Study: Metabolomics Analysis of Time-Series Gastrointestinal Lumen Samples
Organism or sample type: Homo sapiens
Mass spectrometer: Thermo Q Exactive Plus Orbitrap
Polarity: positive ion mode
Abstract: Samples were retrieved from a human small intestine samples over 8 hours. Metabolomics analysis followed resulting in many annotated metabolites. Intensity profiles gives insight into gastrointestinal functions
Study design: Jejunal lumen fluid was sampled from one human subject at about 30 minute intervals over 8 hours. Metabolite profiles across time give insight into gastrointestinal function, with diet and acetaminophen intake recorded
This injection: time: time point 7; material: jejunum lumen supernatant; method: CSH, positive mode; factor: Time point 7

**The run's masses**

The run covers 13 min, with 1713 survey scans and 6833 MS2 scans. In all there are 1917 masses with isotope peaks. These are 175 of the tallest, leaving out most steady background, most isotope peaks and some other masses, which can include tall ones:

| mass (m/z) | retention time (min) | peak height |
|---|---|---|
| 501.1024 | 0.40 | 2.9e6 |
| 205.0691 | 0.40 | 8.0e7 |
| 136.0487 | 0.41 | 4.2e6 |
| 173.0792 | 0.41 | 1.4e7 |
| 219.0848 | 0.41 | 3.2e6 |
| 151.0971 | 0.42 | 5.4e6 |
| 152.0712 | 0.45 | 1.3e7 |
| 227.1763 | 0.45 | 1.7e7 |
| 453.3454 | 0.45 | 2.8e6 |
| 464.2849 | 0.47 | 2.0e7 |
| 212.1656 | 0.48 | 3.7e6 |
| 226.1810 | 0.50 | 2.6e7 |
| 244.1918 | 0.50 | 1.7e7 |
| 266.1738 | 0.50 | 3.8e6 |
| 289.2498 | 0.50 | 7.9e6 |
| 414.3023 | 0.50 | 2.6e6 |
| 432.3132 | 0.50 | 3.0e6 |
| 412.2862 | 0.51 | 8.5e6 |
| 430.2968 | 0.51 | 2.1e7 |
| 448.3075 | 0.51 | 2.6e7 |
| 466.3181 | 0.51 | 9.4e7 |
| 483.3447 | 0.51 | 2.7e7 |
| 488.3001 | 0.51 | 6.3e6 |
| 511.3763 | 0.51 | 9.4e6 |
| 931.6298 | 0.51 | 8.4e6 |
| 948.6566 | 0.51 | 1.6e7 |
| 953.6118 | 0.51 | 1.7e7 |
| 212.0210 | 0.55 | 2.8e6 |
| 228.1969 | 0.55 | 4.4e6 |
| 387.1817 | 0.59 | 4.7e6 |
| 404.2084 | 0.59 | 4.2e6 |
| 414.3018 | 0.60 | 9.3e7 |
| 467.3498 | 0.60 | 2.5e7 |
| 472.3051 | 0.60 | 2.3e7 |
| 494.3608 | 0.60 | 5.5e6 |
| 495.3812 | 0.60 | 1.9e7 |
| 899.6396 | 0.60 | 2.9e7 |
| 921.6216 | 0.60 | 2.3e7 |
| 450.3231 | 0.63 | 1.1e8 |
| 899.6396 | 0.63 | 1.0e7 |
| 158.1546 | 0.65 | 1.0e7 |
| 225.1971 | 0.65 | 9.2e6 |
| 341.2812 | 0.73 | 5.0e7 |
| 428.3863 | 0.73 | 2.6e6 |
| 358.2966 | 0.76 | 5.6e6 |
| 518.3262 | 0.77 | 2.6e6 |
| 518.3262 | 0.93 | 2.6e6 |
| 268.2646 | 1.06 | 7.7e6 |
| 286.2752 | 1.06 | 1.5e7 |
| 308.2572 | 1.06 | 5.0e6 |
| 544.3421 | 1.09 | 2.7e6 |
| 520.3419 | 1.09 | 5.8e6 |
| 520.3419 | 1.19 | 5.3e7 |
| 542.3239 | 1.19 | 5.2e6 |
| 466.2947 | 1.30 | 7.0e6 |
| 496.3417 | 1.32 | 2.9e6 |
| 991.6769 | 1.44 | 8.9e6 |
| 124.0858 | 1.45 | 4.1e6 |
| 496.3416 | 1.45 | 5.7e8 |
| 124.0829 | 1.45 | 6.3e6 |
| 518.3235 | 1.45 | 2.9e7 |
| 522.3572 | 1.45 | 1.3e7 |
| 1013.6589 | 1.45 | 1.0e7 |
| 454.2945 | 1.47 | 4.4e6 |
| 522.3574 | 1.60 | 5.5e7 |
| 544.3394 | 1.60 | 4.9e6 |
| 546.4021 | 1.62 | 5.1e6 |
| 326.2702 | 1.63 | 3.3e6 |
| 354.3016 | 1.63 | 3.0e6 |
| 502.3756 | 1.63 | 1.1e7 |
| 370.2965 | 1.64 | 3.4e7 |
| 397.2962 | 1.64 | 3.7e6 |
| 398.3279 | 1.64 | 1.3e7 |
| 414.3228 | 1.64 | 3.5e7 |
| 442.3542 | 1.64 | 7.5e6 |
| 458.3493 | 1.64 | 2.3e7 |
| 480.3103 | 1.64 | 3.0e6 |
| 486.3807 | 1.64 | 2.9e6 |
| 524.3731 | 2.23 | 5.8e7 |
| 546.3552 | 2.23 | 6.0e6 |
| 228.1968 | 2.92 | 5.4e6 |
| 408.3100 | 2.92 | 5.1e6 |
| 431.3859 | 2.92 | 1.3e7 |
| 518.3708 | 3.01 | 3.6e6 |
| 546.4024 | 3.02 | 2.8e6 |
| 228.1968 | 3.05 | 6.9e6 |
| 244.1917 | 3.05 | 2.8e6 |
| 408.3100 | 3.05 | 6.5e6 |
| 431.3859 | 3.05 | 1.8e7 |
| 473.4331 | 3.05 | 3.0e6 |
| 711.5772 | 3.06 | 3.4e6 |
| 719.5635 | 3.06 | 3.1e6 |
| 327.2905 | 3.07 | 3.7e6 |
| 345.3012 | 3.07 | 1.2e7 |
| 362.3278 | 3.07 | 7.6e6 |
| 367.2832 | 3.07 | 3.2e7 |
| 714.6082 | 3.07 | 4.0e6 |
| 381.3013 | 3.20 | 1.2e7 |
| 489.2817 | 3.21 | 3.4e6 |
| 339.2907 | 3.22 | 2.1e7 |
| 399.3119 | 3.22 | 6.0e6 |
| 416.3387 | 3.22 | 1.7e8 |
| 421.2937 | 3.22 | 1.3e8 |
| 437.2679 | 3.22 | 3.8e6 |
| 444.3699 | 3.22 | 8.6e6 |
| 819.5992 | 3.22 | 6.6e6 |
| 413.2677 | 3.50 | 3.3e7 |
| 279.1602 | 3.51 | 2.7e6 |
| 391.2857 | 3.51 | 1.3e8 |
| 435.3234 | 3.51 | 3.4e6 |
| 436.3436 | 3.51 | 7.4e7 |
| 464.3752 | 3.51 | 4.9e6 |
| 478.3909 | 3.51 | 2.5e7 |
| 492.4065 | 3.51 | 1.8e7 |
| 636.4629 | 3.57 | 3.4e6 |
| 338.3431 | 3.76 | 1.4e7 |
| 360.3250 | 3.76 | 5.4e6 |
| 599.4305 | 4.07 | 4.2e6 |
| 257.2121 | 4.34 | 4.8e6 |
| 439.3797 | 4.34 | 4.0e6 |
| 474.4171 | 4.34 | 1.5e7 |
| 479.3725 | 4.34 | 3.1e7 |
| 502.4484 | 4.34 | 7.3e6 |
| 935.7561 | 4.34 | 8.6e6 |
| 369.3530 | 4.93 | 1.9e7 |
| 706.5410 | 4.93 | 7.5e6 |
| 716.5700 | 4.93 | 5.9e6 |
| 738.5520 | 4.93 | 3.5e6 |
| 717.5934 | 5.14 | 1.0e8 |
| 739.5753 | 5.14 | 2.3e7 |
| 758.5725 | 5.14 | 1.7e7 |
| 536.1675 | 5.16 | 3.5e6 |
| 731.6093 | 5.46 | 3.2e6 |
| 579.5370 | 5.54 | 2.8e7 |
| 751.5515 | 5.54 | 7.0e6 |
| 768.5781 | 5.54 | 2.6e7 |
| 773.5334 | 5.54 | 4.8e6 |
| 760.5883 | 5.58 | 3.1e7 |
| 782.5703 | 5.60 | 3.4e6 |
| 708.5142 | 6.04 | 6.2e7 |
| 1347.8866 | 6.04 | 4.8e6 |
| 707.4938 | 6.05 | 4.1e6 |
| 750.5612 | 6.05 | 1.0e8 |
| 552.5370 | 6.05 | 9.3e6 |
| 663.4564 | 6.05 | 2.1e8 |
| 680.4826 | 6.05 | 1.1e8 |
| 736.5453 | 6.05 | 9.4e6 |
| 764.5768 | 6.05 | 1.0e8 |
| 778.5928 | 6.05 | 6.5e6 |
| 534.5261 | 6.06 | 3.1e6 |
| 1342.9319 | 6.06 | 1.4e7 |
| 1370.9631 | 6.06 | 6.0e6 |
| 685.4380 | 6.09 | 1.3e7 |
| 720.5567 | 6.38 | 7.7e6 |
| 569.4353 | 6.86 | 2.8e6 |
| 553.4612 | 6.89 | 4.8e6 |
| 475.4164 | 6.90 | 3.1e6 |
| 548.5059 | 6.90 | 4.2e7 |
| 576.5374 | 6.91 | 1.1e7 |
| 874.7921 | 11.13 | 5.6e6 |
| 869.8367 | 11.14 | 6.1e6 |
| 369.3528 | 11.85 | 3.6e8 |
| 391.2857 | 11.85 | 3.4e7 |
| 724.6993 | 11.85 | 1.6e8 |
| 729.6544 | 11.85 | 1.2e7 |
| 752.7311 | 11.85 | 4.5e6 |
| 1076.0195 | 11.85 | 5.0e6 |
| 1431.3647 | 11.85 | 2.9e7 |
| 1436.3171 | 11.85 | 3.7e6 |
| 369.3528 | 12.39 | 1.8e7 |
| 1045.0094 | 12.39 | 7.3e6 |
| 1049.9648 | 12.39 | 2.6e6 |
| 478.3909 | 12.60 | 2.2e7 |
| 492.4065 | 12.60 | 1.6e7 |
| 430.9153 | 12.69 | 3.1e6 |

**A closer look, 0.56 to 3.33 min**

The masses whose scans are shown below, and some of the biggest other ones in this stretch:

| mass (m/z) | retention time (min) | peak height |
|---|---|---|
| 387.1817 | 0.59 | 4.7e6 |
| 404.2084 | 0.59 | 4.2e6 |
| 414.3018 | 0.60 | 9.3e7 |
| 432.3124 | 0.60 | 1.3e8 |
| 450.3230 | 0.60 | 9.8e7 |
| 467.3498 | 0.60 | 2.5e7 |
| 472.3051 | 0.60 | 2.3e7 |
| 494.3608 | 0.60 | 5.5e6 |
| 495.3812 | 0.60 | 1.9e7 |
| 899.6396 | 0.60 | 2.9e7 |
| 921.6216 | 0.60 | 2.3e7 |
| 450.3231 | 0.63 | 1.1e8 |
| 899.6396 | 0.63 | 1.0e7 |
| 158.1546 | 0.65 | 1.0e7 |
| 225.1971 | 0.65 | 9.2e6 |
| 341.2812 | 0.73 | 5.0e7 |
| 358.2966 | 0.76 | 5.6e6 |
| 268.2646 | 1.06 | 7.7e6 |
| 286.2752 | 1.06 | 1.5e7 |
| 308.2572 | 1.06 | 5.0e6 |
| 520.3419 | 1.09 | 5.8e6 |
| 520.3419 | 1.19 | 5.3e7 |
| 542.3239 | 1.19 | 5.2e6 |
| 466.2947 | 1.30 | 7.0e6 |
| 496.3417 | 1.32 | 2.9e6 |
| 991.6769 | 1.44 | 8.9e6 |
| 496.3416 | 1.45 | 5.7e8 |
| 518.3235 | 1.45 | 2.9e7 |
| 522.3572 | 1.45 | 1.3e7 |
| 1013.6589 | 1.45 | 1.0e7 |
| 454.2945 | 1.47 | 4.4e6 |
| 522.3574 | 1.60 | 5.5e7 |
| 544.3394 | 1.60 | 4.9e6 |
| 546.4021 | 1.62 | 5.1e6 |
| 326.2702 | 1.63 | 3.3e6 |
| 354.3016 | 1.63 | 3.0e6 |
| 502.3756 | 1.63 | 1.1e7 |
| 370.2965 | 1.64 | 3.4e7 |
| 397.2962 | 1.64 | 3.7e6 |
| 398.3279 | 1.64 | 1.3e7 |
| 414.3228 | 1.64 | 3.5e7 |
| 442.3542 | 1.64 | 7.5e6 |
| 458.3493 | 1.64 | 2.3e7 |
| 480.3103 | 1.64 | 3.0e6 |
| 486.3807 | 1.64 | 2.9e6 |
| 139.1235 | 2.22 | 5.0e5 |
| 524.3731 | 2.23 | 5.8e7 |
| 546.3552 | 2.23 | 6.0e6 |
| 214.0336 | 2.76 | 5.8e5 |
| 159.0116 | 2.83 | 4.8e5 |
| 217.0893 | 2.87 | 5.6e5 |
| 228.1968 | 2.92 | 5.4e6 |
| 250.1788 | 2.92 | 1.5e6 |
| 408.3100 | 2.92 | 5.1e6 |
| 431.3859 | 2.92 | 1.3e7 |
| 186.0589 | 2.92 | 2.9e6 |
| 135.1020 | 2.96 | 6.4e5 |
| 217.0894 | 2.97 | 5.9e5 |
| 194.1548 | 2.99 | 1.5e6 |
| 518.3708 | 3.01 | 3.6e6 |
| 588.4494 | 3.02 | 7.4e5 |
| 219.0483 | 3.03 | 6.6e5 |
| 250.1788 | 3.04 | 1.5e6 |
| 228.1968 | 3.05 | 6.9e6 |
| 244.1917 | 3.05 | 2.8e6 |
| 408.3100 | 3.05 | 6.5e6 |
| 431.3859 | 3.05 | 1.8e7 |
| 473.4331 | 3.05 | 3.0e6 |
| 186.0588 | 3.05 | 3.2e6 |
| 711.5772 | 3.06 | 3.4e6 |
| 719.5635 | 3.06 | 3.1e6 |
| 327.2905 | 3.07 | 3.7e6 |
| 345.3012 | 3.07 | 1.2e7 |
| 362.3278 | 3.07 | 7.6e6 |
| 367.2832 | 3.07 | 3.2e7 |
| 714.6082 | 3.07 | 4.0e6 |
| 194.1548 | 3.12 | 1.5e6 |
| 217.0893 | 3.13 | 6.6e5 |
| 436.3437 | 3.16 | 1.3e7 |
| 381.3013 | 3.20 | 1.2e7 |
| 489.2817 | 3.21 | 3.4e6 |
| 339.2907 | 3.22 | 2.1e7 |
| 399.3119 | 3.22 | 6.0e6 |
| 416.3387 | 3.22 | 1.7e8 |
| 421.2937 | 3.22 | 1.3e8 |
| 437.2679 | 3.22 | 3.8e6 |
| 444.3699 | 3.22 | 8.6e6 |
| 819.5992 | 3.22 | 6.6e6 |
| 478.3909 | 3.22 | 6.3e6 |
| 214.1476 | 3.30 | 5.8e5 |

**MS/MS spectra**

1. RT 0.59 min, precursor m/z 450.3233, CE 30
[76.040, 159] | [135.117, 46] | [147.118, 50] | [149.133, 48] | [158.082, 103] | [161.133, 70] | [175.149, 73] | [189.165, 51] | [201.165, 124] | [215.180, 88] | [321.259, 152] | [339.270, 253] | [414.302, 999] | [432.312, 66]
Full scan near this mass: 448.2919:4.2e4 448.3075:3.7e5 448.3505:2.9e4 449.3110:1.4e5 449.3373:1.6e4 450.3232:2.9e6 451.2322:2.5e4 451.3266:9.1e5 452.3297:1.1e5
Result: [M+H]+, C26H43NO5, C(CC(C)C1CCC2C3C(O)CC4CC(O)CCC4(C)C3CCC12C)C(=O)NCC(=O)O, Glycoursodeoxycholic acid [level 2] Ambiguous: glycodeoxycholic acid (CC(CCC(=O)NCC(=O)O)C1CCC2C3CCC4CC(O)CCC4(C)C3CC(O)C12C) fits too. Belongs to Lipids and lipid-like molecules / Steroids and steroid derivatives.
Peak formulas, by exact mass: 432.312 C26H42NO4+ (H2O lost) | 414.302 C26H40NO3+ (2 H2O lost) | 339.270 C24H35O+ | 321.259 C24H33+ | 215.180 C16H23+ | 201.165 C15H21+ | 189.165 C14H21+ | 175.149 C13H19+ | 161.133 C12H17+ | 158.082 C7H12NO3+ | 149.133 C11H17+ | 147.118 C11H15+ | 135.117 C10H15+ | 76.040 C2H6NO2+

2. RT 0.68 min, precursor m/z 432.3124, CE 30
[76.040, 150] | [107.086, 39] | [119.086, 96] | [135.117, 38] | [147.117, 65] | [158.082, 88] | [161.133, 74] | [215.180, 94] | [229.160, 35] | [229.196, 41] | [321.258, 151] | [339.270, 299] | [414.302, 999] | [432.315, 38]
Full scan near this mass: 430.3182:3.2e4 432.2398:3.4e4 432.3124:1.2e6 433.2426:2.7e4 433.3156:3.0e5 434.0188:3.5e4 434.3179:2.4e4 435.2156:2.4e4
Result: Appears at about the same time as scan 1, and the two masses fit one molecule, C26H43NO5, as [M+H]+ there and [M+H-H2O]+ here. That would make the ion C26H42NO4+.
Peak formulas, by exact mass: 432.315 C26H42NO4+ (precursor) | 414.302 C26H40NO3+ (H2O lost) | 339.270 C24H35O+ (C2H7NO3 lost) | 321.258 C24H33+ | 229.196 C17H25+ | 215.180 C16H23+ | 161.133 C12H17+ | 158.082 C7H12NO3+ | 147.117 C11H15+ | 119.086 C9H11+ | 76.040 C2H6NO2+

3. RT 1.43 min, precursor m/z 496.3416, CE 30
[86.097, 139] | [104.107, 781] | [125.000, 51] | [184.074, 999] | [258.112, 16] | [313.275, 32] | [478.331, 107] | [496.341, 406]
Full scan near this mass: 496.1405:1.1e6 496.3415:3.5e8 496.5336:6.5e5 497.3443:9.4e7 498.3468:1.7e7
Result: Level 3: LPC 16:0 | C24H50NO7P | [M+H]+.
Peak formulas, by exact mass: 496.341 C24H51NO7P+ (precursor) | 478.331 C24H49NO6P+ (H2O lost) | 184.074 C5H15NO4P+ | 125.000 C2H6O4P+ | 104.107 C5H14NO+ | 86.097 C5H12N+

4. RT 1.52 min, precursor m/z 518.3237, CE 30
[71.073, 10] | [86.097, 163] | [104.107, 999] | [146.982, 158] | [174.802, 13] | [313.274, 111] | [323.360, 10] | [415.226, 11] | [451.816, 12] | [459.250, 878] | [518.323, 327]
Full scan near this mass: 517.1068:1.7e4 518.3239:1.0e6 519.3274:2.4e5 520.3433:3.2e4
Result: Appears at about the same time as scan 3, and together they fit one molecule, C24H50NO7P, as [M+H]+ there and [M+Na]+ here. C24H50NO7P, seen as [M+Na]+: LPC 16:0. (lysophosphatidylcholine).
Peak formulas, by exact mass: 518.323 C24H50NNaO7P+ (precursor) | 459.250 C21H41NaO7P+ (C3H9N lost) | 313.274 C19H37O3+ | 146.982 C2H5NaO4P+ | 104.107 C5H14NO+ | 86.097 C5H12N+

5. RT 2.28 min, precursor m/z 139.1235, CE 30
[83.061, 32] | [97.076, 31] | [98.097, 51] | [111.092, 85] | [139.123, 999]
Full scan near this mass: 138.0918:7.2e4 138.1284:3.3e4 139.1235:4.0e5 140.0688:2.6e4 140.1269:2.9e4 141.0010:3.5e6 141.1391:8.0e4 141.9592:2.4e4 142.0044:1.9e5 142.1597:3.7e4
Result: Ion formula C8H15N2+; adduct and structure open. (p = 0.99).
Peak formulas, by exact mass: 139.123 C8H15N2+ (precursor) | 111.092 C6H11N2+ (C2H4 lost) | 98.097 C6H12N+ (C2H3N lost) | 97.076 C5H9N2+ (C3H6 lost) | 83.061 C4H7N2+ (C4H8 lost)

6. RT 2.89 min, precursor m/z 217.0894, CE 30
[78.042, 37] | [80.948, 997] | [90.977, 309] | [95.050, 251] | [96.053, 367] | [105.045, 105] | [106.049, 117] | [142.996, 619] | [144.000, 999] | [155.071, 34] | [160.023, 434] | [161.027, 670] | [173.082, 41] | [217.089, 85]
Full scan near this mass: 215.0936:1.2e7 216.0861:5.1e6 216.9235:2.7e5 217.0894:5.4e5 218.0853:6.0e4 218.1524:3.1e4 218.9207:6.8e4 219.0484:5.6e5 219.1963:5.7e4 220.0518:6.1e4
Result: Neutral losses: C4H8 to 161.027. Fragments with one fitting formula: 95.050 C6H7O+.

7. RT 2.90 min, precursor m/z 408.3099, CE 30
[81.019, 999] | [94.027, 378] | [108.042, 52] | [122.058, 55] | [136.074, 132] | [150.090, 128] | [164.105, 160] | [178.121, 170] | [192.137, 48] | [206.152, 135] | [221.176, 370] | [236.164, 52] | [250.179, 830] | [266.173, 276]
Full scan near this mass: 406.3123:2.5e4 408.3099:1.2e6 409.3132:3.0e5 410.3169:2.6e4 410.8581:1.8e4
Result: Candidate ion formulas, none certain: C22H43NNaO4+ 0.08.

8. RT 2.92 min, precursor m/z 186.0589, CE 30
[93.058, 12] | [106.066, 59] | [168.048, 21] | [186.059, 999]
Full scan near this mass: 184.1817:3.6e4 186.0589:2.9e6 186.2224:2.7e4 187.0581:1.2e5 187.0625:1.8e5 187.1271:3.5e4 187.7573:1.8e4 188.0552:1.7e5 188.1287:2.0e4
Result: Best ion formula, uncertain: C8H12NO2S+. The call may need more than this one scan. (p = 0.82).
Peak formulas, by exact mass: 186.059 C8H12NO2S+ (precursor) | 168.048 C8H10NOS+ (H2O lost) | 106.066 C7H8N+ (CH4O2S lost) | 93.058 C6H7N+•

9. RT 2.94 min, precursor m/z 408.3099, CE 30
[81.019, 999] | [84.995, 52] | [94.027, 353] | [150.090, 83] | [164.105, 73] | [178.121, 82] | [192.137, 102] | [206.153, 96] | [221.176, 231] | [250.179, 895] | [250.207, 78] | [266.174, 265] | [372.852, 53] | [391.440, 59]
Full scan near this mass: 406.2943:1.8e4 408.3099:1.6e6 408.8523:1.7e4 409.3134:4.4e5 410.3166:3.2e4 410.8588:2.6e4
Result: Candidate ion formulas, none certain: C22H43NNaO4+ 0.53. If right, neutral C22H43NO4, [M+Na]+. Assuming C22H43NNaO4+: peaks explained: 266.174 C13H25NNaO3+, 250.179 C13H25NNaO2+, 221.176 C11H25O4+, 206.153 C11H21NNaO+, 192.137 C10H19NNaO+, 178.121 C9H17NNaO+, 164.105 C8H15NNaO+, 150.090 C7H13NNaO+, 94.027 C3H5NNaO+.

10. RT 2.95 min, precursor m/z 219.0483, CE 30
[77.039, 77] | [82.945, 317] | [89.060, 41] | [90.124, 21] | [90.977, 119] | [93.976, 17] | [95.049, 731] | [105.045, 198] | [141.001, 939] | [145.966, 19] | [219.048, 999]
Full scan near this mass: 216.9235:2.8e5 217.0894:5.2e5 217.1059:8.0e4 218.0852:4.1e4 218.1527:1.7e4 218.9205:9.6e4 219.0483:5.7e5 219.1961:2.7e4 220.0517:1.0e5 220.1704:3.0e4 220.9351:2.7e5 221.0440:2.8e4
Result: [M+H]+ of C12H10O2S, probably Diphenylsulfone, O=S(=O)(c1ccccc1)c1ccccc1. (p = 0.87). Likely class: Benzene and substituted derivatives.
Ranked candidates for C12H10O2S [M+H]+: 87% Diphenylsulfone, O=S(=O)(c1ccccc1)c1ccccc1 | 13% not listed
Peak formulas, by exact mass: 219.048 C12H11O2S+ (precursor) | 141.001 C6H5O2S+ (*S(=O)(=O)c1ccccc1) | 95.049 C6H7O+ | 77.039 C6H5+ phenyl

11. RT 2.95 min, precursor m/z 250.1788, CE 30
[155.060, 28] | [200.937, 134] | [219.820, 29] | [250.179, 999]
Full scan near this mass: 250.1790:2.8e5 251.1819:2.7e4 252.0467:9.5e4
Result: Ion formula C13H25NNaO2+; adduct and structure open. This ion alone may not settle the call.

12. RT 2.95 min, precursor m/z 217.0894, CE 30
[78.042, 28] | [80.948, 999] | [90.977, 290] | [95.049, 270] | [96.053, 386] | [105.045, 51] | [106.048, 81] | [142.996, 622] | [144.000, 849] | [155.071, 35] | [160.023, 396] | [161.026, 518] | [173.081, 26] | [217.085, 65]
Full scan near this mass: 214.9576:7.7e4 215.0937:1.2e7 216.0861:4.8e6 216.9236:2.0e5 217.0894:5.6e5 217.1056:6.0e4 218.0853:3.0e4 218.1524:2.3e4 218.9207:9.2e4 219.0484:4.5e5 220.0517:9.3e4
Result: Neutral losses: C4H8 to 161.026. Fragments with one fitting formula: 95.049 C6H7O+.

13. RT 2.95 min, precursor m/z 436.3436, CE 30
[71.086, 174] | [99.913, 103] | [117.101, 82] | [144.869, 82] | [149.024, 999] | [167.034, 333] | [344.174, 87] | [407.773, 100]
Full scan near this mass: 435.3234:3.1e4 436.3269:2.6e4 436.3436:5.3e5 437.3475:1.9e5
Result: Likely formula C26H42O4 ([M+NH4]+, ion C26H46NO4+). (p = 0.91). Likely class: Benzene and substituted derivatives.
Ranked candidates for C26H42O4 [M+NH4]+: 11% Dinonyl phthalate, CCCCCCCCCOC(=O)c1ccccc1C(=O)OCCCCCCCCC | 5% Octyl decyl phthalate, CCCCCCCCCCOC(=O)c1ccccc1C(=O)OCCCCCCCC | 4% 1-O-heptyl 2-O-undecyl benzene-1,2-dicarboxylate, CCCCCCCCCCCOC(=O)c1ccccc1C(=O)OCCCCCCC | 3% bis(2-ethylheptyl) benzene-1,2-dicarboxylate, CCCCCC(CC)COC(=O)c1ccccc1C(=O)OCC(CC)CCCCC | 77% not listed
Peak formulas, by exact mass: 167.034 C8H7O4+ | 149.024 C8H5O3+ | 71.086 C5H11+

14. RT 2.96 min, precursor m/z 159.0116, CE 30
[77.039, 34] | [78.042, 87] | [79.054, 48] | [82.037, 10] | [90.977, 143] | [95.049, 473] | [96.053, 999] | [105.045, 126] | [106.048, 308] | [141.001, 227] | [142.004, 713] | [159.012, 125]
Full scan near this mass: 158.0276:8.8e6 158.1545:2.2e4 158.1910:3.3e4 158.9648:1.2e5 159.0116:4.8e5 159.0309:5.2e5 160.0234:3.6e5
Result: Ion formula C6H7O3S+; adduct and structure open. Much of the strong signal is not assigned to this ion. The spectrum may be mixed.

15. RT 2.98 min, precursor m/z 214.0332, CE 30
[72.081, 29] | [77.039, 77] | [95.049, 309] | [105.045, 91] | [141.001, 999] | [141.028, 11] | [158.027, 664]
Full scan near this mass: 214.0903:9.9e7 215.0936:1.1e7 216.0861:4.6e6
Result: No confident match or formula. The spectrum may be mixed.

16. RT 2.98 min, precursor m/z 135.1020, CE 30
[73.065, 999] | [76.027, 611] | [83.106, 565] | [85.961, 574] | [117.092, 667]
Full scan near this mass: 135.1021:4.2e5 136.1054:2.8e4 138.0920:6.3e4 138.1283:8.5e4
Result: Likely formula C6H14O3 ([M+H]+, ion C6H15O3+).

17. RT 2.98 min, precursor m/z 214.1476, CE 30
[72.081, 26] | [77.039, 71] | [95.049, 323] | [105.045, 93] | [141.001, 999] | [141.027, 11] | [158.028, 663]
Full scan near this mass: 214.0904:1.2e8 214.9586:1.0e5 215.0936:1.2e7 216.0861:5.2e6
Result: No confident match or formula. The spectrum may be mixed.

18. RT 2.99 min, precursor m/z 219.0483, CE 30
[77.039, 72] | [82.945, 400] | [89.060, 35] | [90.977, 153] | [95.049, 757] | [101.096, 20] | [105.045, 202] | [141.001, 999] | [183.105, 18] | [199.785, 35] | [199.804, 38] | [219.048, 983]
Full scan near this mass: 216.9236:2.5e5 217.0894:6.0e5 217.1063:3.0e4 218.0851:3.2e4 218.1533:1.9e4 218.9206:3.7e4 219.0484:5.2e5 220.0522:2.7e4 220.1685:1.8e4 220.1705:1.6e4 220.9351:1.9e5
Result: [M+H]+ of C12H10O2S, probably Diphenylsulfone, O=S(=O)(c1ccccc1)c1ccccc1. (p = 0.86). Likely class: Benzene and substituted derivatives.
Ranked candidates for C12H10O2S [M+H]+: 86% Diphenylsulfone, O=S(=O)(c1ccccc1)c1ccccc1 | 14% not listed
Peak formulas, by exact mass: 219.048 C12H11O2S+ (precursor) | 141.001 C6H5O2S+ (*S(=O)(=O)c1ccccc1) | 95.049 C6H7O+ | 77.039 C6H5+ phenyl

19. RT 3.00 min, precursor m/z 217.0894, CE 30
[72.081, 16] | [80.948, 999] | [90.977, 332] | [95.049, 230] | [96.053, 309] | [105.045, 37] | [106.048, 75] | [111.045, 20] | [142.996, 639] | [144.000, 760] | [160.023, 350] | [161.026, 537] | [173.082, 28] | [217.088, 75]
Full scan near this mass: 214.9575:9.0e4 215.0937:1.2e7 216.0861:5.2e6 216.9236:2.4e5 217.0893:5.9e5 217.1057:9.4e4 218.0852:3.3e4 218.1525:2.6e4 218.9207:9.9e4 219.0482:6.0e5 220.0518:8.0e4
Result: Neutral losses: C4H8 to 161.026. Fragments with one fitting formula: 95.049 C6H7O+.

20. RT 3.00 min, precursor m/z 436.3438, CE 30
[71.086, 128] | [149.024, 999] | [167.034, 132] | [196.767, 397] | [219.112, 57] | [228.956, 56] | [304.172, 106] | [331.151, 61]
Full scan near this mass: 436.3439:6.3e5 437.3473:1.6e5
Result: Likely formula C26H42O4 ([M+NH4]+, ion C26H46NO4+). (p = 0.89). Likely class: Benzene and substituted derivatives.
Ranked candidates for C26H42O4 [M+NH4]+: 11% Dinonyl phthalate, CCCCCCCCCOC(=O)c1ccccc1C(=O)OCCCCCCCCC | 5% Octyl decyl phthalate, CCCCCCCCCCOC(=O)c1ccccc1C(=O)OCCCCCCCC | 4% 1-O-heptyl 2-O-undecyl benzene-1,2-dicarboxylate, CCCCCCCCCCCOC(=O)c1ccccc1C(=O)OCCCCCCC | 3% bis(2-ethylheptyl) benzene-1,2-dicarboxylate, CCCCCC(CC)COC(=O)c1ccccc1C(=O)OCC(CC)CCCCC | 77% not listed
Peak formulas, by exact mass: 167.034 C8H7O4+ | 149.024 C8H5O3+ | 71.086 C5H11+

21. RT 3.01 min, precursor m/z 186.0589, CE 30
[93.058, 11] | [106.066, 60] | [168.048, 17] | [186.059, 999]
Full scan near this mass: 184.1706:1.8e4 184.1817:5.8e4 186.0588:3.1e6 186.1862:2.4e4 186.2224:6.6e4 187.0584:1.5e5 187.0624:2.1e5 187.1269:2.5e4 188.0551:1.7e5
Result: Best ion formula, uncertain: C8H12NO2S+. The call may need more than this one scan. (p = 0.84).
Peak formulas, by exact mass: 186.059 C8H12NO2S+ (precursor) | 168.048 C8H10NOS+ (H2O lost) | 106.066 C7H8N+ (CH4O2S lost) | 93.058 C6H7N+•

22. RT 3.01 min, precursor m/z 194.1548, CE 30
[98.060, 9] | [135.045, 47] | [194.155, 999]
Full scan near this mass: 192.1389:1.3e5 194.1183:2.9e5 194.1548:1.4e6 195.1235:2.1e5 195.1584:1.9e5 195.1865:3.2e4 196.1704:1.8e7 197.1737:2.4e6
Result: Ion formula C12H20NO+; adduct and structure open. Possibly formed in the source.

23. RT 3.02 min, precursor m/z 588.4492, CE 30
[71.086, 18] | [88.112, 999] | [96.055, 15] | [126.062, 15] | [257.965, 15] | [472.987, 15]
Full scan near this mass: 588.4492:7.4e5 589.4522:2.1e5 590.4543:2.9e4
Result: Fragments with one fitting formula: 88.112 C5H14N+. Candidate ion formulas, none certain: C32H62NO8+ 0.79.

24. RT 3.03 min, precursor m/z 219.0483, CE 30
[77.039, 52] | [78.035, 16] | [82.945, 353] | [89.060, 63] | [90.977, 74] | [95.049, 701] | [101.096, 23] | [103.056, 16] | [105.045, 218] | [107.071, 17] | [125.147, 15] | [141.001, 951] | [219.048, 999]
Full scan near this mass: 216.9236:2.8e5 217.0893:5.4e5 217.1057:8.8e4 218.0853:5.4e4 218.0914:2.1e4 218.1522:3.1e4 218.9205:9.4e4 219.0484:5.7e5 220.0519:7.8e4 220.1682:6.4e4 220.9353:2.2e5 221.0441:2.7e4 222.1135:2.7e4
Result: [M+H]+ of C12H10O2S, probably Diphenylsulfone, O=S(=O)(c1ccccc1)c1ccccc1. (p = 0.87). Likely class: Benzene and substituted derivatives.
Ranked candidates for C12H10O2S [M+H]+: 87% Diphenylsulfone, O=S(=O)(c1ccccc1)c1ccccc1 | 13% not listed
Peak formulas, by exact mass: 219.048 C12H11O2S+ (precursor) | 141.001 C6H5O2S+ (*S(=O)(=O)c1ccccc1) | 95.049 C6H7O+ | 77.039 C6H5+ phenyl

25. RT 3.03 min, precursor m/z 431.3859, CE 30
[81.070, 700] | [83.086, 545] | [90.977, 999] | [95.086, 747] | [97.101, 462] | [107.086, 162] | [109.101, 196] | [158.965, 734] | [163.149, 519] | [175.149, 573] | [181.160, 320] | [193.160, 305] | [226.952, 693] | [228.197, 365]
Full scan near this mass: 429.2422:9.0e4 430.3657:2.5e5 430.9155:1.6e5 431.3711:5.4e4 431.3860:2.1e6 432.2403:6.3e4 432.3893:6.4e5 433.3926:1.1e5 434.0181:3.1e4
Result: Fragments with one fitting formula: 109.101 C8H13+, 107.086 C8H11+, 97.101 C7H13+, 95.086 C7H11+, 83.086 C6H11+, 81.070 C6H9+.

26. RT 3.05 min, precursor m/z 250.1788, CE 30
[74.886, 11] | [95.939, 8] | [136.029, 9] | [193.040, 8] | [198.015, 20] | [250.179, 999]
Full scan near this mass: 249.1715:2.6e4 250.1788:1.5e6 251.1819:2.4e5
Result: Ion formula C13H25NNaO2+; adduct and structure open. This ion alone may not settle the call.

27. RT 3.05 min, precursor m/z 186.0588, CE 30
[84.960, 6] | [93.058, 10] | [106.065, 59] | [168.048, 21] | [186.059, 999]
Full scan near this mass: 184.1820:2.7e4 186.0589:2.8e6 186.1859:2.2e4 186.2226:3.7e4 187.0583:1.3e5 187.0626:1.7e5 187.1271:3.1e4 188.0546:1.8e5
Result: Best ion formula, uncertain: C8H12NO2S+. The call may need more than this one scan. (p = 0.74).
Peak formulas, by exact mass: 186.059 C8H12NO2S+ (precursor) | 168.048 C8H10NOS+ (H2O lost) | 106.065 C7H8N+ (CH4O2S lost) | 93.058 C6H7N+•

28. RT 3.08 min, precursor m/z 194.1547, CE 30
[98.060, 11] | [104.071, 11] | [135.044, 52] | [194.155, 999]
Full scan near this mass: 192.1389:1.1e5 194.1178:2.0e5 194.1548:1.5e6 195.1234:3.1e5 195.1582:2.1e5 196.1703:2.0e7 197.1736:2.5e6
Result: Ion formula C12H20NO+; adduct and structure open. Possibly formed in the source.

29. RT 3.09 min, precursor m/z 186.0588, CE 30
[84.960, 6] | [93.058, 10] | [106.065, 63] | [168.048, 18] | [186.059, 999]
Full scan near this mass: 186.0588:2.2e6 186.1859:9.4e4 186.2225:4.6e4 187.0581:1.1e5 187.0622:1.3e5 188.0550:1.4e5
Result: Best ion formula, uncertain: C8H12NO2S+. The call may need more than this one scan. (p = 0.72).
Peak formulas, by exact mass: 186.059 C8H12NO2S+ (precursor) | 168.048 C8H10NOS+ (H2O lost) | 106.065 C7H8N+ (CH4O2S lost) | 93.058 C6H7N+•

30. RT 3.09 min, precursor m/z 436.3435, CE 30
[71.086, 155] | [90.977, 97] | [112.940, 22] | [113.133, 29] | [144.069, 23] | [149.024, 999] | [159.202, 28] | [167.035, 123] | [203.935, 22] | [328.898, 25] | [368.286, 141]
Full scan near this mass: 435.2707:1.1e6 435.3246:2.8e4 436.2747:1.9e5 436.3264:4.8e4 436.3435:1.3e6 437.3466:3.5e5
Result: Likely formula C26H42O4 ([M+NH4]+, ion C26H46NO4+). (p = 0.91). Likely class: Benzene and substituted derivatives.
Ranked candidates for C26H42O4 [M+NH4]+: 11% Dinonyl phthalate, CCCCCCCCCOC(=O)c1ccccc1C(=O)OCCCCCCCCC | 5% Octyl decyl phthalate, CCCCCCCCCCOC(=O)c1ccccc1C(=O)OCCCCCCCC | 4% 1-O-heptyl 2-O-undecyl benzene-1,2-dicarboxylate, CCCCCCCCCCCOC(=O)c1ccccc1C(=O)OCCCCCCC | 3% bis(2-ethylheptyl) benzene-1,2-dicarboxylate, CCCCCC(CC)COC(=O)c1ccccc1C(=O)OCC(CC)CCCCC | 77% not listed
Peak formulas, by exact mass: 167.035 C8H7O4+ | 149.024 C8H5O3+ | 71.086 C5H11+

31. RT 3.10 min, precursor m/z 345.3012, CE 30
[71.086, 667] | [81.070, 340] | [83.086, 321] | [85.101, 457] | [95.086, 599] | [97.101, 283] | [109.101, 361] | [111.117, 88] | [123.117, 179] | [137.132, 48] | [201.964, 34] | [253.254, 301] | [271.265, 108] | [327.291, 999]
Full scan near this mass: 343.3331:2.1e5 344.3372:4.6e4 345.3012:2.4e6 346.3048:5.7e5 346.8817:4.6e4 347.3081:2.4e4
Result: Probably MG 17:0, C20H40O4, as [M+H]+. (p = 0.76).
Peak formulas, by exact mass: 327.291 C20H39O3+ (H2O lost) | 253.254 C17H33O+ (C3H8O3 lost) | 137.132 C10H17+ | 123.117 C9H15+ | 111.117 C8H15+ | 109.101 C8H13+ | 97.101 C7H13+ | 95.086 C7H11+ | 85.101 C6H13+ | 83.086 C6H11+ | 81.070 C6H9+ | 71.086 C5H11+

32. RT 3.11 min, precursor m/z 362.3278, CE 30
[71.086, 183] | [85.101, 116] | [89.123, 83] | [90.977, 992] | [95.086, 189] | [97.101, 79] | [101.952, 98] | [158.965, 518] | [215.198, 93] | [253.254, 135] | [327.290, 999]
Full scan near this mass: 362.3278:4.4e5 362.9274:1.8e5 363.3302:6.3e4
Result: Elutes with scan 31, and together they fit one molecule, C20H40O4, as [M+H]+ there and [M+NH4]+ here. A weak lead: MG 17:0, C20H40O4, [M+NH4]+. (p = 0.53).
Peak formulas, by exact mass: 327.290 C20H39O3+ (H2O + NH3 lost) | 253.254 C17H33O+ | 97.101 C7H13+ | 95.086 C7H11+ | 85.101 C6H13+ | 71.086 C5H11+

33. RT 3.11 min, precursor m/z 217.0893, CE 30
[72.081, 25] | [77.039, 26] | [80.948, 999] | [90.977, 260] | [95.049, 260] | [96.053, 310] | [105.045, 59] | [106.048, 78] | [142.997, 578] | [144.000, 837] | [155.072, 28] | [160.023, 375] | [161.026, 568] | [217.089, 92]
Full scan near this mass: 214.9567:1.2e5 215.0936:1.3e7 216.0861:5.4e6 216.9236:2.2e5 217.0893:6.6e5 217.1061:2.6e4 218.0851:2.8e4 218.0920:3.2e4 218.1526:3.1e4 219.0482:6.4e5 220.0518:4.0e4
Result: Neutral losses: C4H8 to 161.026. Fragments with one fitting formula: 95.049 C6H7O+.

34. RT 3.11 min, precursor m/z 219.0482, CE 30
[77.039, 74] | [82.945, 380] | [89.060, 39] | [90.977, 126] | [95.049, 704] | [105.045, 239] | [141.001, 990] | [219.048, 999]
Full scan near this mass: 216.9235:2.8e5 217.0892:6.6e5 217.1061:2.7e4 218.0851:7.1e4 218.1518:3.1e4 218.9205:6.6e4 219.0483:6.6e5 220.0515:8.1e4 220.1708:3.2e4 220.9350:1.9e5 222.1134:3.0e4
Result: [M+H]+ of C12H10O2S, probably Diphenylsulfone, O=S(=O)(c1ccccc1)c1ccccc1. (p = 0.87). Likely class: Benzene and substituted derivatives.
Ranked candidates for C12H10O2S [M+H]+: 87% Diphenylsulfone, O=S(=O)(c1ccccc1)c1ccccc1 | 13% not listed
Peak formulas, by exact mass: 219.048 C12H11O2S+ (precursor) | 141.001 C6H5O2S+ (*S(=O)(=O)c1ccccc1) | 95.049 C6H7O+ | 77.039 C6H5+ phenyl

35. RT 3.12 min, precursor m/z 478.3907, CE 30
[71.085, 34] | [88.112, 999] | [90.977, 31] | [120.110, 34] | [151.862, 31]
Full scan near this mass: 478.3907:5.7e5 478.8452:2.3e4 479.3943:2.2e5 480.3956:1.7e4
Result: Best ion formula, uncertain: C29H52NO4+. (p = 0.81).
Peak formulas, by exact mass: 88.112 C5H14N+

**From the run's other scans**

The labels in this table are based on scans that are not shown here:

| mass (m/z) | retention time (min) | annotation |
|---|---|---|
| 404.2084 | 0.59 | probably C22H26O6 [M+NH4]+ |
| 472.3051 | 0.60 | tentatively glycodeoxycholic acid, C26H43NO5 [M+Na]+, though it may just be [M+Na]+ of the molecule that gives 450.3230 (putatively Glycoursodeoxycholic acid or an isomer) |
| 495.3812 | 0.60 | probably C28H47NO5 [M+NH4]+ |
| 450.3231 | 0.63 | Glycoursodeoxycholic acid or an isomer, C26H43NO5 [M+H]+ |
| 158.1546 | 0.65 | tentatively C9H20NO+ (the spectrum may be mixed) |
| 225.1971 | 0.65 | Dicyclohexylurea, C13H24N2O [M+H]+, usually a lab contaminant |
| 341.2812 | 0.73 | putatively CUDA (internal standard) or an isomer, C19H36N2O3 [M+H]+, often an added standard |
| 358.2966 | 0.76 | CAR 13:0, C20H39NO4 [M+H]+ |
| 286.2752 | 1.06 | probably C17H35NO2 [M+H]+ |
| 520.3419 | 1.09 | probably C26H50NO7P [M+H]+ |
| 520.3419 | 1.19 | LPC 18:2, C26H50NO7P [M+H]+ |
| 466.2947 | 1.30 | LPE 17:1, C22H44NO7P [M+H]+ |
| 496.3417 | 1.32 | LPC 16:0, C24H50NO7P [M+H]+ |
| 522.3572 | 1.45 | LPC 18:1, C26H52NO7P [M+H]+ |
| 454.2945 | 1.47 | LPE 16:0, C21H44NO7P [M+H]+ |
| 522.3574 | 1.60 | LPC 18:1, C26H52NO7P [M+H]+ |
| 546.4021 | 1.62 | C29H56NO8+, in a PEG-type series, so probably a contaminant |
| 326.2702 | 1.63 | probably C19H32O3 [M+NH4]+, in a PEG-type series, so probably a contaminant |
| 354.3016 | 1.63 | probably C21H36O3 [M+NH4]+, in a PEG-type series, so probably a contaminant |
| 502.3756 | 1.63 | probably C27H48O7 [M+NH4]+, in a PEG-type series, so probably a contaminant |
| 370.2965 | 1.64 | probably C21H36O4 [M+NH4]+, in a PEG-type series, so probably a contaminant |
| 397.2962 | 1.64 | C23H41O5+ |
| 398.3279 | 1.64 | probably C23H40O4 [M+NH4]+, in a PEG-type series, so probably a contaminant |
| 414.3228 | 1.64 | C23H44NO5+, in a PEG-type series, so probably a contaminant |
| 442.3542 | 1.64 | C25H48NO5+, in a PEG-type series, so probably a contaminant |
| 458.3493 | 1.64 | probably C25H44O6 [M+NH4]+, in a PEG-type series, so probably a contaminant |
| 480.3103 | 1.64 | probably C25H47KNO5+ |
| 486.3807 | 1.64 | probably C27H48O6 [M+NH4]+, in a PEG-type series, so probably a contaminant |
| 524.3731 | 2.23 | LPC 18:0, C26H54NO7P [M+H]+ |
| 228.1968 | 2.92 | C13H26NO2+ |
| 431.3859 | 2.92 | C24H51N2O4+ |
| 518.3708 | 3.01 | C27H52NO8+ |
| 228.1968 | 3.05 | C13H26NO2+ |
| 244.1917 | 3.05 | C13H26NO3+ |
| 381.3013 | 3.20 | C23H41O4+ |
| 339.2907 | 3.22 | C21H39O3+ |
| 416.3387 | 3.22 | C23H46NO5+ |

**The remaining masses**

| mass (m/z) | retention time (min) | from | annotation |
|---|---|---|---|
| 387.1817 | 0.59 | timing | probably [M+H]+ of the molecule that gives 404.2084 (C22H26O6) |
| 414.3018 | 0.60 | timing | probably [M+H-2H2O]+ of the molecule that gives 450.3230 (putatively Glycoursodeoxycholic acid or an isomer) |
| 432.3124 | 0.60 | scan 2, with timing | probably [M+H-H2O]+ of the molecule that gives 450.3230 (putatively Glycoursodeoxycholic acid or an isomer) |
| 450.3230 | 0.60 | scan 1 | putatively Glycoursodeoxycholic acid or an isomer, C26H43NO5 [M+H]+ |
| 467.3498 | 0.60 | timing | probably [M+NH4]+ of the molecule that gives 450.3230 (putatively Glycoursodeoxycholic acid or an isomer) |
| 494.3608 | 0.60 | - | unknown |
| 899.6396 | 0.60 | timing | probably [2M+H]+ of the molecule that gives 450.3230 (putatively Glycoursodeoxycholic acid or an isomer) |
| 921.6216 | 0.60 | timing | probably [2M+Na]+ of the molecule that gives 450.3230 (putatively Glycoursodeoxycholic acid or an isomer) |
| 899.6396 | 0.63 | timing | probably [2M+H]+ of the molecule that gives 450.3231 (Glycoursodeoxycholic acid or an isomer) |
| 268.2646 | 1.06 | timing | probably [M+H-H2O]+ of the molecule that gives 286.2752 (C17H35NO2) |
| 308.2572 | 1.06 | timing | probably [M+Na]+ of the molecule that gives 286.2752 (C17H35NO2) |
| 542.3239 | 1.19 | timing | probably [M+Na]+ of the molecule that gives 520.3419 (LPC 18:2) |
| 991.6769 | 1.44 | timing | probably [2M+H]+ of the molecule that gives 496.3416 (LPC 16:0) |
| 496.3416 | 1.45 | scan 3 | LPC 16:0, C24H50NO7P [M+H]+ |
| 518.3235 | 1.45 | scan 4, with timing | probably [M+Na]+ of the molecule that gives 496.3416 (LPC 16:0) |
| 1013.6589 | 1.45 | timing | probably [2M+Na]+ of the molecule that gives 496.3416 (LPC 16:0) |
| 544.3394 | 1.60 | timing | probably [M+Na]+ of the molecule that gives 522.3574 (LPC 18:1) |
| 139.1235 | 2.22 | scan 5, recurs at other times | C8H15N2+ (perhaps background, or a peak's tail) |
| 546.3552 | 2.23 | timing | probably [M+Na]+ of the molecule that gives 524.3731 (LPC 18:0) |
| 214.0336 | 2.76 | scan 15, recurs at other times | unknown (perhaps background, or a peak's tail) |
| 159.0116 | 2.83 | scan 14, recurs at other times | probably C6H7O3S+ (the spectrum may be mixed) (perhaps background, or a peak's tail) |
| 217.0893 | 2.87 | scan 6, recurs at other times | unknown (perhaps background, or a peak's tail) |
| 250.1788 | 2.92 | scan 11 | probably C13H25NNaO2+ |
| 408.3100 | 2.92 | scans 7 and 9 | unknown |
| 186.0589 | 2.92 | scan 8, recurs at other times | tentatively C8H12NO2S+ (perhaps background, or a peak's tail) |
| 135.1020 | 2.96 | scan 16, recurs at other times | probably C6H14O3 [M+H]+ (perhaps background, or a peak's tail) |
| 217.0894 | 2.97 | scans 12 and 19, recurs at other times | unknown (perhaps background, or a peak's tail) |
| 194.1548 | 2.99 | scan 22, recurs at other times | probably C12H20NO+ (perhaps background, or a peak's tail) |
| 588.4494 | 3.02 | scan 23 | unknown |
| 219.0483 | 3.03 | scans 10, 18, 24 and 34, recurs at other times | likely Diphenylsulfone, C12H10O2S [M+H]+, usually a lab contaminant (perhaps background, or a peak's tail) |
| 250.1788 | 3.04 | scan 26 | probably C13H25NNaO2+ |
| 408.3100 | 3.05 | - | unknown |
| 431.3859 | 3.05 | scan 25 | unknown |
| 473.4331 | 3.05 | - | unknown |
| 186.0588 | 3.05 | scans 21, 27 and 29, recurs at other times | tentatively C8H12NO2S+ (perhaps background, or a peak's tail) |
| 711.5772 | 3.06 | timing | probably [2M+Na]+ of the molecule that gives 345.3012 (likely MG 17:0) |
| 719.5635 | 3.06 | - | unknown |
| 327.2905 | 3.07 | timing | probably [M+H-H2O]+ of the molecule that gives 345.3012 (likely MG 17:0) |
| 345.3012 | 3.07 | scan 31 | likely MG 17:0, C20H40O4 [M+H]+ |
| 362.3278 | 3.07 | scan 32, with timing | probably [M+NH4]+ of the molecule that gives 345.3012 (likely MG 17:0) |
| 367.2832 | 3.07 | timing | probably [M+Na]+ of the molecule that gives 345.3012 (likely MG 17:0) |
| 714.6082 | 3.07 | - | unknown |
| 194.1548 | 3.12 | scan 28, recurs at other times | probably C12H20NO+ (perhaps background, or a peak's tail) |
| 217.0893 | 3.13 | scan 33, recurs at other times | unknown (perhaps background, or a peak's tail) |
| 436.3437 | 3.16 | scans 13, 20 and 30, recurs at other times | probably C26H42O4 [M+NH4]+ (perhaps background, or a peak's tail) |
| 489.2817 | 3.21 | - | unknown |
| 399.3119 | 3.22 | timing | probably [M+H]+ of the molecule that gives 416.3387 (C23H42O5) |
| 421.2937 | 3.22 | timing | probably [M+Na]+ of the molecule that gives 416.3387 (C23H42O5) |
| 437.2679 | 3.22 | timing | probably [M+K]+ of the molecule that gives 416.3387 (C23H42O5) |
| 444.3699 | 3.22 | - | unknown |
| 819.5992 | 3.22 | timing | probably [2M+Na]+ of the molecule that gives 416.3387 (C23H42O5) |
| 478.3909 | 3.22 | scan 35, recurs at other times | tentatively C29H52NO4+ (perhaps background, or a peak's tail) |
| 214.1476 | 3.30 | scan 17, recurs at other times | unknown (perhaps background, or a peak's tail) |

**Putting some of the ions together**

- At 0.59 min, 2 masses probably come from one molecule, C22H26O6: 404.2084 [M+NH4]+ and 387.1817 [M+H]+.
- At 0.60 min, 6 masses probably come from one molecule, putatively Glycoursodeoxycholic acid or an isomer (C26H43NO5): 450.3230 [M+H]+, 467.3498 [M+NH4]+, 432.3124 [M+H-H2O]+, 414.3018 [M+H-2H2O]+, 899.6396 [2M+H]+ and 921.6216 [2M+Na]+.
- At 0.63 min, 2 masses probably come from one molecule, Glycoursodeoxycholic acid or an isomer (C26H43NO5): 450.3231 [M+H]+ and 899.6396 [2M+H]+.
- At 1.06 min, 3 masses probably come from one molecule, C17H35NO2: 286.2752 [M+H]+, 308.2572 [M+Na]+ and 268.2646 [M+H-H2O]+.
- At 1.19 min, 2 masses probably come from one molecule, LPC 18:2 (C26H50NO7P): 520.3419 [M+H]+ and 542.3239 [M+Na]+.
- At 1.45 min, 4 masses probably come from one molecule, LPC 16:0 (C24H50NO7P): 496.3416 [M+H]+, 518.3235 [M+Na]+, 991.6769 [2M+H]+ and 1013.6589 [2M+Na]+.
- At 1.60 min, 2 masses probably come from one molecule, LPC 18:1 (C26H52NO7P): 522.3574 [M+H]+ and 544.3394 [M+Na]+.
- At 2.23 min, 2 masses probably come from one molecule, LPC 18:0 (C26H54NO7P): 524.3731 [M+H]+ and 546.3552 [M+Na]+.
- At 3.07 min, 5 masses probably come from one molecule, likely MG 17:0 (C20H40O4): 345.3012 [M+H]+, 367.2832 [M+Na]+, 362.3278 [M+NH4]+, 327.2905 [M+H-H2O]+ and 711.5772 [2M+Na]+.
- At 3.22 min, 5 masses probably come from one molecule, C23H42O5: 416.3387 [M+NH4]+, 399.3119 [M+H]+, 421.2937 [M+Na]+, 437.2679 [M+K]+ and 819.5992 [2M+Na]+.